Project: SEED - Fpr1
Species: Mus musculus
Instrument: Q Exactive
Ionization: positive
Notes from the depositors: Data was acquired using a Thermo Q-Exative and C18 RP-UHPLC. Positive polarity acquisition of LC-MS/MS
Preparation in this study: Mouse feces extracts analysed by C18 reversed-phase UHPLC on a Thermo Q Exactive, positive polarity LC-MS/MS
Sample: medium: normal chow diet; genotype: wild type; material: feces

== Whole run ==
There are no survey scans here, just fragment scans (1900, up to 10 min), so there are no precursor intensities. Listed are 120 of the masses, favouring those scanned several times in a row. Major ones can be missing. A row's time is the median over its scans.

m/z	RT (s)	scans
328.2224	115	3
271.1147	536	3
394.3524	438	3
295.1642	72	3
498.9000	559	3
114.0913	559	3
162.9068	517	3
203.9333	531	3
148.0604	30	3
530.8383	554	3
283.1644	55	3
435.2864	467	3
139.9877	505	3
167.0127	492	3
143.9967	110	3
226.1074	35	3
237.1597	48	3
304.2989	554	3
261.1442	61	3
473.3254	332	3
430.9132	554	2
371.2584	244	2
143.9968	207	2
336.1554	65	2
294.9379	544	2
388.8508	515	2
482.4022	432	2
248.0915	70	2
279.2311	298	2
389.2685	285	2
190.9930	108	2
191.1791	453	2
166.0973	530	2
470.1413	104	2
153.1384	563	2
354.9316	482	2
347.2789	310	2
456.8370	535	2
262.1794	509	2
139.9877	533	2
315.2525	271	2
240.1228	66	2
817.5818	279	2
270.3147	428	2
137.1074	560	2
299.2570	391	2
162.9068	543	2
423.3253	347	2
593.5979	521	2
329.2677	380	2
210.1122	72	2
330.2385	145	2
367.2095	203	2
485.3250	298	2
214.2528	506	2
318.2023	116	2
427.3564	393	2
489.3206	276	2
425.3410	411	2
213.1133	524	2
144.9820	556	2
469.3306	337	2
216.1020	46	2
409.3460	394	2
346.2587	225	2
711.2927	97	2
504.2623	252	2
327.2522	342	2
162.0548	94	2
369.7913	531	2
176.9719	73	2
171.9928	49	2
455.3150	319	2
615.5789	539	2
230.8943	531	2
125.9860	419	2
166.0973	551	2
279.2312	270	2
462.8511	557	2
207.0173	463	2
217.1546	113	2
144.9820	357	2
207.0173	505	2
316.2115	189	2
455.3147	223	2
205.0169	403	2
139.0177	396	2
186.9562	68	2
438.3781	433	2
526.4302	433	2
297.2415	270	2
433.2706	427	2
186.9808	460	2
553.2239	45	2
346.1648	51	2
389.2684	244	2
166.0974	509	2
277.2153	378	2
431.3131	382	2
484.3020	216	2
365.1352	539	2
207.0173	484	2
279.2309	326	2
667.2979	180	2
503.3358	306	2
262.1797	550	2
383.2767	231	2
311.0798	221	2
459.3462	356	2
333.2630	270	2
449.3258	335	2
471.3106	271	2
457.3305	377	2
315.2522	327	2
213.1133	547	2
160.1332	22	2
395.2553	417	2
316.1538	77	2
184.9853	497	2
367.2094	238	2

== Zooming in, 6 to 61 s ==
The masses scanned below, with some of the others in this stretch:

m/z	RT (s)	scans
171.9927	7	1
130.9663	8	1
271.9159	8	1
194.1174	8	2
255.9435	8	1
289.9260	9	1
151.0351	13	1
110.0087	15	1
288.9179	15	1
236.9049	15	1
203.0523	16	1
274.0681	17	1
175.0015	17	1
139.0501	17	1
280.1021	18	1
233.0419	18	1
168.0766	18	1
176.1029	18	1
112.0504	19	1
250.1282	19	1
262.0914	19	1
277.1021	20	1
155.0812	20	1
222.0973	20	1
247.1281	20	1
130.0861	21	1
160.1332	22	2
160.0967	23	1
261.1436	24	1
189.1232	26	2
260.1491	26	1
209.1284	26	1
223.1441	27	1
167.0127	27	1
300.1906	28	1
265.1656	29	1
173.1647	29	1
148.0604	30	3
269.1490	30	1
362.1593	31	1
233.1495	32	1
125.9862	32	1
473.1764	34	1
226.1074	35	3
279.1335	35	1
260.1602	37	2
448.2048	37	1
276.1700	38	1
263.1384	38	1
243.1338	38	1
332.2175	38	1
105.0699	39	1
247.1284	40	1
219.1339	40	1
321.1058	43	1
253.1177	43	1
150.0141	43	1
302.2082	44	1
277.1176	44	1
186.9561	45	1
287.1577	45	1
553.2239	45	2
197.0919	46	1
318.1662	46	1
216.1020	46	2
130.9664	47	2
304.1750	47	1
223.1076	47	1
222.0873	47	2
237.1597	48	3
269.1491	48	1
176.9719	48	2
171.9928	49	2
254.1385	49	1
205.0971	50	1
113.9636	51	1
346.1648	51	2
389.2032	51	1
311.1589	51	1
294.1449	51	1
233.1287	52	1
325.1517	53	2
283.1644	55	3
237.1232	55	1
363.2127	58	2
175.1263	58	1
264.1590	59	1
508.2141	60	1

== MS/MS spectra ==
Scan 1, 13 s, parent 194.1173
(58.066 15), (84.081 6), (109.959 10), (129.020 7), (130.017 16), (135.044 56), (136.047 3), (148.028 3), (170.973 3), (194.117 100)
Likely formula C11H15NO2 ([M+H]+, ion C11H16NO2+).
Peak assignments: m/z 58.066 C3H8N+ (C8H8O2 lost) | m/z 84.081 C5H10N+ (C6H6O2 lost) | m/z 135.044 C8H7O2+ (C3H9N lost) | m/z 194.117 C11H16NO2+ (precursor)
Possible structures for C11H15NO2 [M+H]+ (probability): Butyl 4-aminobenzoate, CCCCOC(=O)c1ccc(N)cc1, p=26% | CCC(N)Cc1ccc2cc1OCO2, p=4% | CNC(C)Cc1cccc(C(=O)O)c1 (in silico), p=4% | other, p=66%

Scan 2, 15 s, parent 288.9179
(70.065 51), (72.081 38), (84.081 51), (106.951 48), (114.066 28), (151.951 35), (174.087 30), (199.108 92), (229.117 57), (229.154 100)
Likely inorganic or metal-containing ion. A better scan would help confirm this.

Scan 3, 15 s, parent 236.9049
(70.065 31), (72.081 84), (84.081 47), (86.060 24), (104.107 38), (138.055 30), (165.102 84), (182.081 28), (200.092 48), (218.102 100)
Likely inorganic or metal-containing ion. A better scan would help confirm this.

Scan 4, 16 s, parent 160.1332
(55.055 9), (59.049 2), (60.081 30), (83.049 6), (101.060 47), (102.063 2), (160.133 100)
Composition C8H18NO2+; not identified further.
Peak assignments: m/z 55.055 C4H7+ (C4H11NO2 lost) | m/z 60.081 C3H10N+ (C5H8O2 lost) | m/z 83.049 C5H7O+ | m/z 101.060 C5H9O2+ (C3H9N lost) | m/z 160.133 C8H18NO2+ (precursor)

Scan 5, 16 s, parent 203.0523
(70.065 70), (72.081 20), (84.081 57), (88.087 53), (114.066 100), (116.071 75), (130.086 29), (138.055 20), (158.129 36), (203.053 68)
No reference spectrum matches. No confident formula.

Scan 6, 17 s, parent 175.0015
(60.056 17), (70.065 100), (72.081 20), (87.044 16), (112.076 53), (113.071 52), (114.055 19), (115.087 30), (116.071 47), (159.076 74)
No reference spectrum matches. No confident formula.

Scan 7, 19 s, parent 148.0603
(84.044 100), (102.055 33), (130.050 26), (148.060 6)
[M+H]+, C5H9NO4, NC(CCC(=O)O)C(=O)O, glutamic acid [level 2] Regioisomers cannot be ruled out by MS2.
Peak assignments: m/z 84.044 C4H6NO+ (CH2O2 + H2O lost) | m/z 102.055 C4H8NO2+ (CH2O2 lost) | m/z 130.050 C5H8NO3+ (H2O lost) | m/z 148.060 C5H10NO4+ (precursor)

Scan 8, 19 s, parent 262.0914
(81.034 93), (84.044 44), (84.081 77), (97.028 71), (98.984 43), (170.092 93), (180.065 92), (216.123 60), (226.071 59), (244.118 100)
Composition C10H16NO7+; not identified further.
Peak assignments: m/z 81.034 C5H5O+ (C5H11NO6 lost) | m/z 84.044 C4H6NO+ (C6H10O6 lost) | m/z 84.081 C5H10N+ (C5H6O7 lost) | m/z 97.028 C5H5O2+ (C5H11NO5 lost) | m/z 180.065 C9H10NO3+ | m/z 226.071 C10H12NO5+ (2 H2O lost)

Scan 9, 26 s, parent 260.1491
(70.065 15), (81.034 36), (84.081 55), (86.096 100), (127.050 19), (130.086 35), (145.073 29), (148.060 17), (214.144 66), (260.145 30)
Ion formula probably C12H22NO5+.
Peak assignments: m/z 70.065 C4H8N+ (C8H14O5 lost) | m/z 81.034 C5H5O+ (C7H17NO4 lost) | m/z 84.081 C5H10N+ (C7H12O5 lost) | m/z 86.096 C5H12N+ (C7H10O5 lost) | m/z 130.086 C6H12NO2+ (C6H10O3 lost) | m/z 148.060 C5H10NO4+ (C7H12O lost) | m/z 214.144 C11H20NO3+ (CH2O2 lost)

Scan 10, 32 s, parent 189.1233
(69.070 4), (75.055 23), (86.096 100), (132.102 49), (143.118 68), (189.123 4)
Likely formula C8H16N2O3 ([M+H]+, ion C8H17N2O3+). Class: Carboxylic acids and derivatives.
Peak assignments: m/z 69.070 C5H9+ (C3H8N2O3 lost) | m/z 75.055 C2H7N2O+ (C6H10O2 lost) | m/z 86.096 C5H12N+ (C3H5NO3 lost) | m/z 132.102 C6H14NO2+ (C2H3NO lost) | m/z 143.118 C7H15N2O+ (CH2O2 lost) | m/z 189.123 C8H17N2O3+ (precursor)
Possible structures for C8H16N2O3 [M+H]+ (probability): Gly-Ile, CCC(C)C(NC(=O)CN)C(=O)O, p=15% | Gly-Leu, CC(C)CC(NC(=O)CN)C(=O)O, p=12% | other, p=73%

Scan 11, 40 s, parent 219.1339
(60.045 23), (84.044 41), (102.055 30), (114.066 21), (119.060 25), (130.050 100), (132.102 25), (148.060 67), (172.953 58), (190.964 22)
Likely formula C9H18N2O4 ([M+H]+, ion C9H19N2O4+).
Peak assignments: m/z 60.045 C2H6NO+ (C7H13NO3 lost) | m/z 84.044 C4H6NO+ (C5H13NO3 lost) | m/z 102.055 C4H8NO2+ (C5H11NO2 lost) | m/z 119.060 C7H7N2+ | m/z 130.050 C5H8NO3+ (C4H11NO lost) | m/z 132.102 C6H14NO2+ (C3H5NO2 lost) | m/z 148.060 C5H10NO4+ (C4H9N lost)

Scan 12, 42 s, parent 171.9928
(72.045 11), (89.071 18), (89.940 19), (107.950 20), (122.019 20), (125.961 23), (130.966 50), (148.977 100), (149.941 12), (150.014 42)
Likely inorganic or metal-containing ion.

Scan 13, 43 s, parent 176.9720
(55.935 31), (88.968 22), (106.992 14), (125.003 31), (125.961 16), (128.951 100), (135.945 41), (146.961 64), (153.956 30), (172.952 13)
Likely inorganic or metal-containing ion.

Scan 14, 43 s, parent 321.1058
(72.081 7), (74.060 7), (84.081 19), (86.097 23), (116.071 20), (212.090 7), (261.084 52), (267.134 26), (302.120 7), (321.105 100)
Ion formula probably C13H18N2NaO6+. This ion alone may not settle the call.
Peak assignments: m/z 72.081 C4H10N+ | m/z 74.060 C3H8NO+ | m/z 84.081 C5H10N+ | m/z 86.097 C5H12N+ | m/z 116.071 C5H10NO2+ | m/z 212.090 C8H15NNaO4+ (C5H3NO2 lost) | m/z 261.084 C11H14N2NaO4+ (C2H4O2 lost) | m/z 321.105 C13H18N2NaO6+ (precursor)

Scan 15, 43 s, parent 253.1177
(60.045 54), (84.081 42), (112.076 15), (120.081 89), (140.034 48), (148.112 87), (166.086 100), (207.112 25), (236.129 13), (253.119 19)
[M+H]+ of C12H16N2O4; a weak lead is Ser-phe, NC(CO)C(=O)NC(Cc1ccccc1)C(=O)O or something close to it. Class: Carboxylic acids and derivatives.
Peak assignments: m/z 60.045 C2H6NO+ (C10H11NO3 lost) | m/z 84.081 C5H10N+ (C7H7NO4 lost) | m/z 112.076 C6H10NO+ (C6H7NO3 lost) | m/z 120.081 C8H10N+ (C4H7NO4 lost) | m/z 140.034 C6H6NO3+ (C6H11NO lost) | m/z 148.112 C10H14N+ (C2H3NO4 lost) | m/z 166.086 C9H12NO2+ (C3H5NO2 lost) | m/z 207.112 C11H15N2O2+ (CH2O2 lost) | m/z 253.119 C12H17N2O4+ (precursor)

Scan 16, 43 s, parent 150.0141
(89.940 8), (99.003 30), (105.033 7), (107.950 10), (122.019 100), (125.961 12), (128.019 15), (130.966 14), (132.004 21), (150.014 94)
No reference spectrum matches. No confident formula. Mass differences fit H2O to 132.004, CO to 122.019.

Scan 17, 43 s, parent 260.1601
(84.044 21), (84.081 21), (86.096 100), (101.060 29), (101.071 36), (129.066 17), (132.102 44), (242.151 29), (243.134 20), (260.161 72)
Likely formula C11H21N3O4 ([M+H]+, ion C11H22N3O4+). Class: Carboxylic acids and derivatives.
Peak assignments: m/z 84.044 C4H6NO+ (C7H16N2O3 lost) | m/z 84.081 C5H10N+ (C6H12N2O4 lost) | m/z 86.096 C5H12N+ (C6H10N2O4 lost) | m/z 101.060 C5H9O2+ (C6H13N3O2 lost) | m/z 101.071 C4H9N2O+ (C7H13NO3 lost) | m/z 129.066 C5H9N2O2+ (C6H13NO2 lost) | m/z 132.102 C6H14NO2+ (C5H8N2O2 lost) | m/z 242.151 C11H20N3O3+ (H2O lost) | m/z 243.134 C11H19N2O4+ (NH3 lost) | m/z 260.161 C11H22N3O4+ (precursor)

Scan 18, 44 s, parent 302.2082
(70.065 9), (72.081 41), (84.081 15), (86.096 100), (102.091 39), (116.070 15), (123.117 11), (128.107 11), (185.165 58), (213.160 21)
Ion formula probably C14H28N3O4+.
Peak assignments: m/z 70.065 C4H8N+ | m/z 72.081 C4H10N+ | m/z 84.081 C5H10N+ | m/z 86.096 C5H12N+ | m/z 102.091 C5H12NO+ | m/z 116.070 C5H10NO2+ (C9H18N2O2 lost) | m/z 123.117 C9H15+ (C5H13N3O4 lost) | m/z 128.107 C7H14NO+ (C7H14N2O3 lost) | m/z 185.165 C10H21N2O+ (C4H7NO3 lost) | m/z 213.160 C11H21N2O2+ (C3H7NO2 lost)
Possible structures for C14H27N3O4 [M+H]+ (probability): Leu-Val-Ala, CC(C)CC(N)C(=O)NC(C(=O)NC(C)C(=O)O)C(C)C, p=9% | Leu-Ala-Val, CC(C)CC(N)C(=O)NC(C)C(=O)NC(C(=O)O)C(C)C, p=8% | Ile-Val-Ala, CCC(C)C(N)C(=O)NC(C(=O)NC(C)C(=O)O)C(C)C, p=6% | Val-Leu-Ala, CC(C)CC(NC(=O)C(N)C(C)C)C(=O)NC(C)C(=O)O, p=6% | Val-Ile-Ala, CCC(C)C(NC(=O)C(N)C(C)C)C(=O)NC(C)C(=O)O, p=6% | other, p=65%

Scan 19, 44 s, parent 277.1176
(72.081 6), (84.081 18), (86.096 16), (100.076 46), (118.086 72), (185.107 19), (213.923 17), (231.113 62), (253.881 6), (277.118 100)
Ion formula probably C14H17N2O4+. The call may need more than this one scan.
Peak assignments: m/z 72.081 C4H10N+ | m/z 84.081 C5H10N+ (C9H7NO4 lost) | m/z 86.096 C5H12N+ (C9H5NO4 lost) | m/z 100.076 C5H10NO+ (C9H7NO3 lost) | m/z 118.086 C5H12NO2+ (C9H5NO2 lost) | m/z 185.107 C12H13N2+ (C2H4O4 lost) | m/z 231.113 C13H15N2O2+ (CH2O2 lost) | m/z 277.118 C14H17N2O4+ (precursor)

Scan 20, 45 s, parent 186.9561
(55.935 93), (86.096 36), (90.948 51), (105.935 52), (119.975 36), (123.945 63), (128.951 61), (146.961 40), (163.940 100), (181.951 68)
Likely inorganic or metal-containing ion.

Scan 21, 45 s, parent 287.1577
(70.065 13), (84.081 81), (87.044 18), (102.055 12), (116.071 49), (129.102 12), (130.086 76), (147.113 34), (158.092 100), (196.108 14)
Ion formula probably C13H23N2O5+.
Peak assignments: m/z 70.065 C4H8N+ | m/z 84.081 C5H10N+ | m/z 87.044 C4H7O2+ | m/z 102.055 C4H8NO2+ (C9H15NO3 lost) | m/z 116.071 C5H10NO2+ (C8H13NO3 lost) | m/z 129.102 C6H13N2O+ (C7H10O4 lost) | m/z 130.086 C6H12NO2+ (C7H11NO3 lost) | m/z 147.113 C6H15N2O2+ (C7H8O3 lost)

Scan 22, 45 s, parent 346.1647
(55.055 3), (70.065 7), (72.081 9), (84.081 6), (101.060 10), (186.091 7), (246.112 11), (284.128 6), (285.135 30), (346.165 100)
Ion formula probably C19H24NO5+. A better scan would help confirm this.
Peak assignments: m/z 55.055 C4H7+ | m/z 70.065 C4H8N+ | m/z 72.081 C4H10N+ | m/z 84.081 C5H10N+ | m/z 101.060 C5H9O2+ | m/z 186.091 C12H12NO+ (C7H12O4 lost) | m/z 246.112 C14H16NO3+ (C5H8O2 lost) | m/z 284.128 C17H18NO3+ (C2H6O2 lost) | m/z 285.135 C17H19NO3+• | m/z 346.165 C19H24NO5+ (precursor)
Possible structures for C19H23NO5 [M+H]+ (probability): COc1cccc(OC)c1OCCNCC1COc2ccccc2O1, p=21% | other, p=79%

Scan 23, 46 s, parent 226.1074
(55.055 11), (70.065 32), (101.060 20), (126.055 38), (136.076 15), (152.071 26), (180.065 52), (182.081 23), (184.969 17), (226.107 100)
Composition C11H16NO4+; not identified further.
Peak assignments: m/z 55.055 C4H7+ (C7H9NO4 lost) | m/z 70.065 C4H8N+ (C7H8O4 lost) | m/z 101.060 C5H9O2+ (C6H7NO2 lost) | m/z 126.055 C6H8NO2+ (C5H8O2 lost) | m/z 136.076 C8H10NO+ (C3H6O3 lost) | m/z 152.071 C8H10NO2+ (C3H6O2 lost) | m/z 180.065 C9H10NO3+ (C2H6O lost) | m/z 182.081 C9H12NO3+ (C2H4O lost) | m/z 226.107 C11H16NO4+ (precursor)

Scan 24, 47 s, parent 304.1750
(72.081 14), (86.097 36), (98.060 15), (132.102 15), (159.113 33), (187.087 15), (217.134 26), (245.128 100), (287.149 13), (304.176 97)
[M+H]+ of C15H21N5O2; a weak lead is N=C(N)NCCCC1NC(=O)C(Cc2ccccc2)NC1=O or something close to it.
Peak assignments: m/z 72.081 C4H10N+ | m/z 86.097 C5H12N+ | m/z 98.060 C5H8NO+ | m/z 132.102 C6H14NO2+ (C9H8N4 lost) | m/z 159.113 C7H15N2O2+ (C8H7N3 lost) | m/z 187.087 C11H11N2O+ (C4H11N3O lost) | m/z 217.134 C13H17N2O+ (C2H5N3O lost) | m/z 245.128 C14H17N2O2+ (CH5N3 lost) | m/z 287.149 C15H19N4O2+ (NH3 lost) | m/z 304.176 C15H22N5O2+ (precursor)

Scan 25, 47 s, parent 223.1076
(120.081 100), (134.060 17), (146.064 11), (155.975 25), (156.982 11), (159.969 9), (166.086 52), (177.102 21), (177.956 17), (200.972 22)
[M+H]+ of C11H14N2O3; probably Glycyl-phenylalanine, NCC(=O)NC(Cc1ccccc1)C(=O)O or a near isomer.
Peak assignments: m/z 120.081 C8H10N+ (C3H5NO3 lost) | m/z 134.060 C8H8NO+ (C3H7NO2 lost) | m/z 166.086 C9H12NO2+ (C2H3NO lost) | m/z 177.102 C10H13N2O+ (CH2O2 lost)

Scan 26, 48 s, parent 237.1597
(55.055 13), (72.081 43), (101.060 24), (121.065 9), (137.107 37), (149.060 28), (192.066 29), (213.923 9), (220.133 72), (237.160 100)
Likely formula C13H20N2O2 ([M+H]+, ion C13H21N2O2+).
Peak assignments: m/z 55.055 C4H7+ (C9H14N2O2 lost) | m/z 72.081 C4H10N+ (C9H11NO2 lost) | m/z 101.060 C5H9O2+ (C8H12N2 lost) | m/z 121.065 C8H9O+ (C5H12N2O lost) | m/z 137.107 C8H13N2+ (C5H8O2 lost) | m/z 149.060 C9H9O2+ (C4H12N2 lost) | m/z 220.133 C13H18NO2+ (NH3 lost) | m/z 237.160 C13H21N2O2+ (precursor)
Possible structures for C13H20N2O2 [M+H]+ (probability): N-(4-aminobutyl)-3-(4-hydroxyphenyl)propanimidic acid, NCCCCNC(=O)CCc1ccc(O)cc1, p=23% | N-(4-aminobutyl)-3-(2-hydroxyphenyl)propanamide, NCCCCNC(=O)CCc1ccccc1O, p=12% | other, p=65%

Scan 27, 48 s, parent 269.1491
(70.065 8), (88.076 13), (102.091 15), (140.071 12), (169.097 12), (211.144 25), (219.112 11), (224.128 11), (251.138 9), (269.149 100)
Ion formula probably C13H21N2O4+. This ion alone may not settle the call.
Peak assignments: m/z 70.065 C4H8N+ (C9H13NO4 lost) | m/z 88.076 C4H10NO+ (C9H11NO3 lost) | m/z 102.091 C5H12NO+ (C8H9NO3 lost) | m/z 140.071 C7H10NO2+ (C6H11NO2 lost) | m/z 169.097 C8H13N2O2+ (C5H8O2 lost) | m/z 211.144 C11H19N2O2+ (C2H2O2 lost) | m/z 219.112 C12H15N2O2+ | m/z 224.128 C12H18NO3+ (CH3NO lost) | m/z 251.138 C13H19N2O3+ (H2O lost) | m/z 269.149 C13H21N2O4+ (precursor)

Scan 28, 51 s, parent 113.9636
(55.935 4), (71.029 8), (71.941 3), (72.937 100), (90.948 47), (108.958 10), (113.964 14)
Reads as iron adduct ion (FeC2H4NO+).

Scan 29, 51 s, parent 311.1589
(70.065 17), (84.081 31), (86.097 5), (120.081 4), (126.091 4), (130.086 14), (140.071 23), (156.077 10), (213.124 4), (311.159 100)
Ion formula probably C15H23N2O5+.
Peak assignments: m/z 70.065 C4H8N+ | m/z 84.081 C5H10N+ | m/z 86.097 C5H12N+ | m/z 120.081 C8H10N+ (C7H13NO5 lost) | m/z 126.091 C7H12NO+ (C8H11NO4 lost) | m/z 130.086 C6H12NO2+ (C9H11NO3 lost) | m/z 140.071 C7H10NO2+ (C8H13NO3 lost) | m/z 213.124 C10H17N2O3+ (C5H6O2 lost) | m/z 311.159 C15H23N2O5+ (precursor)

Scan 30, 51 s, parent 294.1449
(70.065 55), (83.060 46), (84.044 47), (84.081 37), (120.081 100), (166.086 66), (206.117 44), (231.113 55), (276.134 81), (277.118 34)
[M+H]+ of C14H19N3O4; a weak lead is Gln-Phe, NC(=O)CCC(N)C(=O)NC(Cc1ccccc1)C(=O)O or something close to it.
Peak assignments: m/z 70.065 C4H8N+ | m/z 83.060 C4H7N2+ | m/z 84.044 C4H6NO+ | m/z 84.081 C5H10N+ | m/z 120.081 C8H10N+ (C6H10N2O4 lost) | m/z 166.086 C9H12NO2+ (C5H8N2O2 lost) | m/z 206.117 C12H16NO2+ (C2H4N2O2 lost) | m/z 231.113 C13H15N2O2+ (CH5NO2 lost) | m/z 276.134 C14H18N3O3+ (H2O lost) | m/z 277.118 C14H17N2O4+ (NH3 lost)

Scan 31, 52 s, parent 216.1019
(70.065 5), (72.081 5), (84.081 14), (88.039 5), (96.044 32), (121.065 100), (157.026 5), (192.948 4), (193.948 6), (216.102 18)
Likely formula C13H13NO2 ([M+H]+, ion C13H14NO2+).
Peak assignments: m/z 70.065 C4H8N+ (C9H6O2 lost) | m/z 84.081 C5H10N+ (C8H4O2 lost) | m/z 88.039 C3H6NO2+ (C10H8 lost) | m/z 96.044 C5H6NO+ (C8H8O lost) | m/z 121.065 C8H9O+ (C5H5NO lost) | m/z 216.102 C13H14NO2+ (precursor)

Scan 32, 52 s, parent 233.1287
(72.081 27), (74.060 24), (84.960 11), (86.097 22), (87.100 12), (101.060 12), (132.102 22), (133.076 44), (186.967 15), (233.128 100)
Ion formula probably C13H17N2O2+.
Peak assignments: m/z 72.081 C4H10N+ (C9H7NO2 lost) | m/z 74.060 C3H8NO+ (C10H9NO lost) | m/z 86.097 C5H12N+ (C8H5NO2 lost) | m/z 101.060 C5H9O2+ (C8H8N2 lost) | m/z 133.076 C8H9N2+ (C5H8O2 lost) | m/z 233.128 C13H17N2O2+ (precursor)

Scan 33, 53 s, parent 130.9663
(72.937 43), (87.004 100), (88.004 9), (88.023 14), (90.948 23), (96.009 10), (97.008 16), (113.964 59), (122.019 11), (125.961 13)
Reads as iron adduct ion (FeC2H5NO2+).

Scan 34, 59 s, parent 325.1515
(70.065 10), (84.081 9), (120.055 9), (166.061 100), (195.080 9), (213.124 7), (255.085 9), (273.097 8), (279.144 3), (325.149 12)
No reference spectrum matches. Ranked ion formulas (unconfirmed): C14H21N4O5+, score 0.15. Small ions: 120.055 C6H6N3+, 84.081 C5H10N+, 70.065 C4H8N+.

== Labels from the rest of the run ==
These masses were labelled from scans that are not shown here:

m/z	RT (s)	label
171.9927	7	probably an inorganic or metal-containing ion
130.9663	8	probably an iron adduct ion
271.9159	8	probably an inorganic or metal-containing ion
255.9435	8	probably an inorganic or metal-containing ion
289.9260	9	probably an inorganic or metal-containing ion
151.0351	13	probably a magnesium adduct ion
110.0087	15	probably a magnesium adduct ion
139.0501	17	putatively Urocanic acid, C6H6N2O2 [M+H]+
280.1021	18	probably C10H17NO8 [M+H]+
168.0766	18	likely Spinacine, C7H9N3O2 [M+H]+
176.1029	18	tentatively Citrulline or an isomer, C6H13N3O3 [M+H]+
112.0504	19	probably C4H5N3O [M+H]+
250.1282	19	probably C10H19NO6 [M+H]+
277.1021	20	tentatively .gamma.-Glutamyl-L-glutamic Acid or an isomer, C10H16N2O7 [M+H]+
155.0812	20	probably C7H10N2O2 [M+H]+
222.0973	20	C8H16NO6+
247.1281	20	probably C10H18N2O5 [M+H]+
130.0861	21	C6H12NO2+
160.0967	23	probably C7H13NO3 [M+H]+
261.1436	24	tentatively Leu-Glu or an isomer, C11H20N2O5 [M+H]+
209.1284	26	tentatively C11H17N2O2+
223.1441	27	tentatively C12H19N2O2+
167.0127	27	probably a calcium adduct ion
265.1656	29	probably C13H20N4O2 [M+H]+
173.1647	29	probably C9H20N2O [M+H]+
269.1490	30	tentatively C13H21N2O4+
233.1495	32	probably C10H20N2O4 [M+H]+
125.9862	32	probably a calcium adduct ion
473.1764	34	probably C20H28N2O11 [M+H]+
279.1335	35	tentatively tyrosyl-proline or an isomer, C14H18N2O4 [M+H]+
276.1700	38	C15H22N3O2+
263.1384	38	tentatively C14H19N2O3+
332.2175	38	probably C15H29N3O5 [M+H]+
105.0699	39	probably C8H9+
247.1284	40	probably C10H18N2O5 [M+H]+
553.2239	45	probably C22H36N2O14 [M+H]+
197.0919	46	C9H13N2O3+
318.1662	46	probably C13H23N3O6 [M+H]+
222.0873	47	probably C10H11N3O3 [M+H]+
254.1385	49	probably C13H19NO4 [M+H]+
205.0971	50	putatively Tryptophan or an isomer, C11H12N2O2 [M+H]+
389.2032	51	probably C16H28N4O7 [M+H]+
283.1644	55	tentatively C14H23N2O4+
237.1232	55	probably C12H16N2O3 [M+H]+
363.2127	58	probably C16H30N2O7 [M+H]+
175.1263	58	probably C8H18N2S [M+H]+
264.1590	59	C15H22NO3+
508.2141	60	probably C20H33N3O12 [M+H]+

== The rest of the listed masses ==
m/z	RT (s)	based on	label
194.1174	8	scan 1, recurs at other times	probably C11H15NO2 [M+H]+ (perhaps background, or a peak's tail)
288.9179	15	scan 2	probably an inorganic or metal-containing ion
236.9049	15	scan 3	probably an inorganic or metal-containing ion
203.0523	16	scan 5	no label
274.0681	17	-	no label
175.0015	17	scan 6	no label
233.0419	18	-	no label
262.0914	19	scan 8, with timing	probably [M+H-H2O]+ of the molecule that gives 280.1021 (C10H17NO8)
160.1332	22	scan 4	C8H18NO2+
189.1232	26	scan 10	probably C8H16N2O3 [M+H]+
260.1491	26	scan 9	tentatively C12H22NO5+
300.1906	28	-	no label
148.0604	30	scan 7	putatively glutamic acid, C5H9NO4 [M+H]+
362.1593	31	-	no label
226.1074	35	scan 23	C11H16NO4+
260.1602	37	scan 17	probably C11H21N3O4 [M+H]+
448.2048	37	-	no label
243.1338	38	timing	probably [M+H-NH3]+ of the molecule that gives 260.1602 (C11H21N3O4)
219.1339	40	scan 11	probably C9H18N2O4 [M+H]+
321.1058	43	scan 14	tentatively C13H18N2NaO6+
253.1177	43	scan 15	tentatively Ser-phe or an isomer, C12H16N2O4 [M+H]+
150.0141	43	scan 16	no label
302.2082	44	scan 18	tentatively C14H28N3O4+
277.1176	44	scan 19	tentatively C14H17N2O4+
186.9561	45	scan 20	probably an inorganic or metal-containing ion
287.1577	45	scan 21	tentatively C13H23N2O5+
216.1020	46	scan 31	probably C13H13NO2 [M+H]+
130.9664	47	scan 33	probably an iron adduct ion
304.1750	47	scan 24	tentatively N=C(N)NCCCC1NC(=O)C(Cc2ccccc2)NC1=O or an isomer, C15H21N5O2 [M+H]+
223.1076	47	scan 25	likely Glycyl-phenylalanine or an isomer, C11H14N2O3 [M+H]+
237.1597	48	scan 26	probably C13H20N2O2 [M+H]+
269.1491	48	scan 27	tentatively C13H21N2O4+
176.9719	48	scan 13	probably an inorganic or metal-containing ion
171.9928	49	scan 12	probably an inorganic or metal-containing ion
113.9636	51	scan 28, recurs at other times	probably an iron adduct ion (perhaps background, or a peak's tail)
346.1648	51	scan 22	tentatively C19H24NO5+
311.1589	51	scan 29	tentatively C15H23N2O5+
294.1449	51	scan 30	tentatively Gln-Phe or an isomer, C14H19N3O4 [M+H]+
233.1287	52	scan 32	tentatively C13H17N2O2+
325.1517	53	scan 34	no label

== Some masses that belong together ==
- At 18 s, 2 masses probably come from one molecule, C10H17NO8: 280.1021 [M+H]+ and 262.0914 [M+H-H2O]+.
- At 37 s, 2 masses probably come from one molecule, C11H21N3O4: 260.1602 [M+H]+ and 243.1338 [M+H-NH3]+.